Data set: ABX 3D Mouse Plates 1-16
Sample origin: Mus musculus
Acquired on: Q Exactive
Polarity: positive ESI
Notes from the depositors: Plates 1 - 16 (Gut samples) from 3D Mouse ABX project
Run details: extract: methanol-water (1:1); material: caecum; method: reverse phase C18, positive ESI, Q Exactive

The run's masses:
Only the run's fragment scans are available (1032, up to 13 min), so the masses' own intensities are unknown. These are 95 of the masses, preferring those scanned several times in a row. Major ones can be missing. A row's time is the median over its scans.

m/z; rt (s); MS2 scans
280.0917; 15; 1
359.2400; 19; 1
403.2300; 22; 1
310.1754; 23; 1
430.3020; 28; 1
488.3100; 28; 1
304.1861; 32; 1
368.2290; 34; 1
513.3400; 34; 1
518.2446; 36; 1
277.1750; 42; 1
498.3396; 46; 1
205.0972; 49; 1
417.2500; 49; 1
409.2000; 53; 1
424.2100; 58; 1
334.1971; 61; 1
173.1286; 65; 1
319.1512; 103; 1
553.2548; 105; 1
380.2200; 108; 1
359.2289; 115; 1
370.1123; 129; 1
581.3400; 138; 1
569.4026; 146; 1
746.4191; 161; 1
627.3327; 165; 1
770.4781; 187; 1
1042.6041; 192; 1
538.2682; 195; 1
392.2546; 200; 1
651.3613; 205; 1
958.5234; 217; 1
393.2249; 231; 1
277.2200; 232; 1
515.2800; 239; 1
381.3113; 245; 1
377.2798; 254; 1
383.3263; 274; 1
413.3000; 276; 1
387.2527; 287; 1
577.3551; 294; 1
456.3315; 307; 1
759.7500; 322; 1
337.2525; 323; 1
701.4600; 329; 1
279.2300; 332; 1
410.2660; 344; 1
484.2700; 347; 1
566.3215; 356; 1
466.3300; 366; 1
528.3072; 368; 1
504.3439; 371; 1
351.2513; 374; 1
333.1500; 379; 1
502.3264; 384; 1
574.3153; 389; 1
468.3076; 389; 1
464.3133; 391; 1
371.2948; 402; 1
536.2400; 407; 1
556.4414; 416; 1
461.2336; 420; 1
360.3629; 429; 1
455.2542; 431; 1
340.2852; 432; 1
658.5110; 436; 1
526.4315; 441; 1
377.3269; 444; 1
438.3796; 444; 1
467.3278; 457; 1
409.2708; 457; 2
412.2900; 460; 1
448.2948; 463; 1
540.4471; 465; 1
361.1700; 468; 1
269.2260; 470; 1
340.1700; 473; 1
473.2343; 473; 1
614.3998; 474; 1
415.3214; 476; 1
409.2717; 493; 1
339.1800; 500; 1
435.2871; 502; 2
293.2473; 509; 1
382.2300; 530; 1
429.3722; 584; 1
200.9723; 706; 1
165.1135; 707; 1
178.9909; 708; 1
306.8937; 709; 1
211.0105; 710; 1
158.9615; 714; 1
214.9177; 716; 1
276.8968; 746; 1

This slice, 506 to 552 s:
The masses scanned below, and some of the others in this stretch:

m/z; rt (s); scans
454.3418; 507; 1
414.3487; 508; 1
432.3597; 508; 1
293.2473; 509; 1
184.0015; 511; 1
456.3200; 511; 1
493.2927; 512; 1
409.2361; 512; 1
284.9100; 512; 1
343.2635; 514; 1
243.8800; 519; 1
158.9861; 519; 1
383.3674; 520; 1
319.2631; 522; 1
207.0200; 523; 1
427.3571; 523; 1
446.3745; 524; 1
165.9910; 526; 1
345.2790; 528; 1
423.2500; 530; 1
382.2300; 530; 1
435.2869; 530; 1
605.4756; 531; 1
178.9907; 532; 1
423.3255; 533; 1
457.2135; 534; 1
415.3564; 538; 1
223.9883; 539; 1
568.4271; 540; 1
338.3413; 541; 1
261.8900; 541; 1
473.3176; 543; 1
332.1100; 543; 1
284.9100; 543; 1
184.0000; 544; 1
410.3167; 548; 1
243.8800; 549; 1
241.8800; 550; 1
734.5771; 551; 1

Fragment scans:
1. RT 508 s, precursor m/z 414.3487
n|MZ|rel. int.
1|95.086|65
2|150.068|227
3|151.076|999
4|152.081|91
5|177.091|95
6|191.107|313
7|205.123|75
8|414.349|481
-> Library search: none. Formula candidates: C24H49NO2P+, score 0.13. Low-mass fragments fit 151.076 C9H11O2+, 95.086 C7H11+.

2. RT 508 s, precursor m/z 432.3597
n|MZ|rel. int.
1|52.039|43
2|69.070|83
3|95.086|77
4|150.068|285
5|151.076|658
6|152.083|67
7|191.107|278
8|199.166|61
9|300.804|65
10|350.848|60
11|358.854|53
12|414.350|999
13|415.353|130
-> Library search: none. Formula candidates: C24H51NO3P+, score 0.34. Neutral losses: H2O to 414.350. Low-mass fragments fit 151.076 C9H11O2+, 95.086 C7H11+, 69.070 C5H9+.

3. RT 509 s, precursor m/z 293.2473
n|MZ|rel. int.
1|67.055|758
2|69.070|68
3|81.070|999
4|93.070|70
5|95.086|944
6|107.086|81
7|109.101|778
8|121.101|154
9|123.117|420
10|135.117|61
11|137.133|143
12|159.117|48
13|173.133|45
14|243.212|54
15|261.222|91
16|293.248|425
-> Tentatively the lipid FA 18:3 methyl ester (C19H32O2, [M+H]+).

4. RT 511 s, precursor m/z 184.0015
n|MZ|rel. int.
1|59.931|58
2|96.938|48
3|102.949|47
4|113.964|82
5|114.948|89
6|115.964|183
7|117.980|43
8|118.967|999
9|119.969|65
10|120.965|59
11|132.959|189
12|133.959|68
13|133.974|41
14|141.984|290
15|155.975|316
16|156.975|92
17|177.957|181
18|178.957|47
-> Likely inorganic or metal-containing ion.

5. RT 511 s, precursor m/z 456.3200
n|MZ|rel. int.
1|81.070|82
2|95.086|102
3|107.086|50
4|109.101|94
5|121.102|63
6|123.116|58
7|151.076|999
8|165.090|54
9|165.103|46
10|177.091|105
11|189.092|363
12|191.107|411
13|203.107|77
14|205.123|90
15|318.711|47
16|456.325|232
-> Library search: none. No confident formula. Low-mass fragments fit 151.076 C9H11O2+, 123.116 C9H15+, 109.101 C8H13+, 95.086 C7H11+, 81.070 C6H9+.

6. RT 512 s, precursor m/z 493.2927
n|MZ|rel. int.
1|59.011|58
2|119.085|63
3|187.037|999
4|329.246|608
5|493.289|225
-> Best ion formula, uncertain: C29H42NaO5+.

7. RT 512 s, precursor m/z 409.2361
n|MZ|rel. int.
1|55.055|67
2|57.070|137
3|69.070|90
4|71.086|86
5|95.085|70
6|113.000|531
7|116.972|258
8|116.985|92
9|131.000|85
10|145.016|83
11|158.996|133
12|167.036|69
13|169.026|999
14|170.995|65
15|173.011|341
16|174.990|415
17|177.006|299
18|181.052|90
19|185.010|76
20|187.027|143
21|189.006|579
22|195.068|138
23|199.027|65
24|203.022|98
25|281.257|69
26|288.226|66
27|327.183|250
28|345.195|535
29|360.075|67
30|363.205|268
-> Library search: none. No confident formula. Low-mass fragments fit 95.085 C7H11+, 71.086 C5H11+, 69.070 C5H9+, 57.070 C4H9+, 55.055 C4H7+.

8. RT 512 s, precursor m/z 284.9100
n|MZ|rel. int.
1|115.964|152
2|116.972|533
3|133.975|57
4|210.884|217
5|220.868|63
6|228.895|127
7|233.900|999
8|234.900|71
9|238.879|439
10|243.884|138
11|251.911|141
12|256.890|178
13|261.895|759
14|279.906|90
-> Likely inorganic or metal-containing ion.

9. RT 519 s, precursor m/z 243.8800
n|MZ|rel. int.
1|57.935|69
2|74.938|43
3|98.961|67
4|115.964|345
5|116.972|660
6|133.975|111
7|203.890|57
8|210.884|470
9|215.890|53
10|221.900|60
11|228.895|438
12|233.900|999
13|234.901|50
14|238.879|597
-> Likely inorganic or metal-containing ion.

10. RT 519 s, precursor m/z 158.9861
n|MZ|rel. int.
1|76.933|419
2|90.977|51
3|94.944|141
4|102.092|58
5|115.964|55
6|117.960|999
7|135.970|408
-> Likely inorganic or metal-containing ion.

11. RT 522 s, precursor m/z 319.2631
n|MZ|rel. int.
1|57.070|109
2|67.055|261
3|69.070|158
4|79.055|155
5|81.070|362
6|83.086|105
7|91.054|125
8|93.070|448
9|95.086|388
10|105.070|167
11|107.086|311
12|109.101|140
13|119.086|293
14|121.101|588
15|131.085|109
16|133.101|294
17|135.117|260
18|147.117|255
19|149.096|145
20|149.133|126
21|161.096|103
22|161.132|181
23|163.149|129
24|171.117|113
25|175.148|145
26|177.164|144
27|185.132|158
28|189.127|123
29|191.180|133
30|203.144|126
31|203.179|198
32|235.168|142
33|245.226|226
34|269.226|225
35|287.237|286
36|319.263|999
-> Tentatively the lipid FA 20:3;O methyl ester (C21H36O3, [M+H-H2O]+).

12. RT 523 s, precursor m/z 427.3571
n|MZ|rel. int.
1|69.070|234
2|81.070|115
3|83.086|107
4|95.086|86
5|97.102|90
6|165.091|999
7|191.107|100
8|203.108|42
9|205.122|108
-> Ion C29H47O2+, likely [M+H]+ of C29H46O2; structure open. Likely class: Prenol lipids.
Structure candidates for C29H46O2 [M+H]+, most likely first:
CC(C)=CCCC(C)=CCCC(C)CCCC1(C)CCc2c(C)c(O)c(C)c(C)c2O1, p=0.49
other, p=0.51

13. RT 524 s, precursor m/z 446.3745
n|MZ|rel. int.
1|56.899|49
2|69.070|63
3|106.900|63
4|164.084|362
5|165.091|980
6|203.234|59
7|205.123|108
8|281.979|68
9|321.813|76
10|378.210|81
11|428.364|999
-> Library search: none. Formula candidates: C27H48N3O2+, score 0.41. Neutral losses: H2O to 428.364. Low-mass fragments fit 165.091 C10H13O2+, 69.070 C5H9+.

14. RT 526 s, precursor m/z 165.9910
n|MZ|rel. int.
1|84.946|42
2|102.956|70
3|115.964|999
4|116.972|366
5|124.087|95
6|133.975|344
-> Likely inorganic or metal-containing ion.

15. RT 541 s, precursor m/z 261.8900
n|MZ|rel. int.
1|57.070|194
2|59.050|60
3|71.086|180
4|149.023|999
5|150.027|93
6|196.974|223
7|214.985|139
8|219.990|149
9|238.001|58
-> Likely inorganic or metal-containing ion. A better scan would help confirm this.

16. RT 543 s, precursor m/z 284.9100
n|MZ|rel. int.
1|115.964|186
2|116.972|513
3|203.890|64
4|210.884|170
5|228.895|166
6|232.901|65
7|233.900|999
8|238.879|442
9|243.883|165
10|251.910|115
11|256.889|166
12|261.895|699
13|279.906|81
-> Likely inorganic or metal-containing ion.

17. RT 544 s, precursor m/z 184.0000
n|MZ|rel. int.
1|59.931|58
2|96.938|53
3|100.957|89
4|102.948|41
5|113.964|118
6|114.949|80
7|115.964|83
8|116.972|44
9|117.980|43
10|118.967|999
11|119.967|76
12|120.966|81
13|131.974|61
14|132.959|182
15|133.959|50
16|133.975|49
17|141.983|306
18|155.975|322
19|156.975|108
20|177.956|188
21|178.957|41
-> Likely inorganic or metal-containing ion.

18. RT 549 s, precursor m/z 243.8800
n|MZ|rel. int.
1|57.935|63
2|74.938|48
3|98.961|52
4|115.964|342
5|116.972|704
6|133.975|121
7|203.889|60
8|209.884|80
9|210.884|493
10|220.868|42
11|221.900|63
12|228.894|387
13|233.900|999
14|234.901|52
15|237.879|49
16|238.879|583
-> Likely inorganic or metal-containing ion.

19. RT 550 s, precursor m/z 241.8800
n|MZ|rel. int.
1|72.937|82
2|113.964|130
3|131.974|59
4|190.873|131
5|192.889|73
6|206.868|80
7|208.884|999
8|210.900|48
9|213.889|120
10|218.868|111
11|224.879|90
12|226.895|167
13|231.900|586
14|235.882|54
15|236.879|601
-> Likely inorganic or metal-containing ion.

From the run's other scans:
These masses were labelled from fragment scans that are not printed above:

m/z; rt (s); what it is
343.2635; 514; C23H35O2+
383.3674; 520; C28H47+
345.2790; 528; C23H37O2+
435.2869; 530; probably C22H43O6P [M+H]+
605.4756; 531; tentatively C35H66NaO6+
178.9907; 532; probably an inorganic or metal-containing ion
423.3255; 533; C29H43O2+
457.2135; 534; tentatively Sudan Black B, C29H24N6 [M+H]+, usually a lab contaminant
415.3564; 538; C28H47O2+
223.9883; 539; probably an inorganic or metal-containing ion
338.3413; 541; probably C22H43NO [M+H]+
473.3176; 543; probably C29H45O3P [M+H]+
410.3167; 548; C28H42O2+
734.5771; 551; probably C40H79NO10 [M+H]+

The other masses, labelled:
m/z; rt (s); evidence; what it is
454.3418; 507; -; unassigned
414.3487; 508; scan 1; unassigned
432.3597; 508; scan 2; unassigned
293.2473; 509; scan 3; tentatively FA 18:3 methyl ester, C19H32O2 [M+H]+
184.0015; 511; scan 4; probably an inorganic or metal-containing ion
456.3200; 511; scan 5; unassigned
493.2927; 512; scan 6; tentatively C29H42NaO5+
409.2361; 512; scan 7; unassigned
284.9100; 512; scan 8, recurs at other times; probably an inorganic or metal-containing ion (perhaps background, or a peak's tail)
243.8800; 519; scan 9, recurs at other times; probably an inorganic or metal-containing ion (perhaps background, or a peak's tail)
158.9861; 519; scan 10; probably an inorganic or metal-containing ion
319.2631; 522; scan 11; tentatively FA 20:3;O methyl ester, C21H36O3 [M+H-H2O]+
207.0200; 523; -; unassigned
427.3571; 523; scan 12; probably C29H46O2 [M+H]+
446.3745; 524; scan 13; unassigned
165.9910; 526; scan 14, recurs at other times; probably an inorganic or metal-containing ion (perhaps background, or a peak's tail)
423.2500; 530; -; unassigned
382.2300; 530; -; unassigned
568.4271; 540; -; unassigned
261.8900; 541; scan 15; probably an inorganic or metal-containing ion
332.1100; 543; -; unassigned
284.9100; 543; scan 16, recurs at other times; probably an inorganic or metal-containing ion (perhaps background, or a peak's tail)
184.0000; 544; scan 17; probably an inorganic or metal-containing ion
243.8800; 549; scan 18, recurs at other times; probably an inorganic or metal-containing ion (perhaps background, or a peak's tail)
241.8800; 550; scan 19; probably an inorganic or metal-containing ion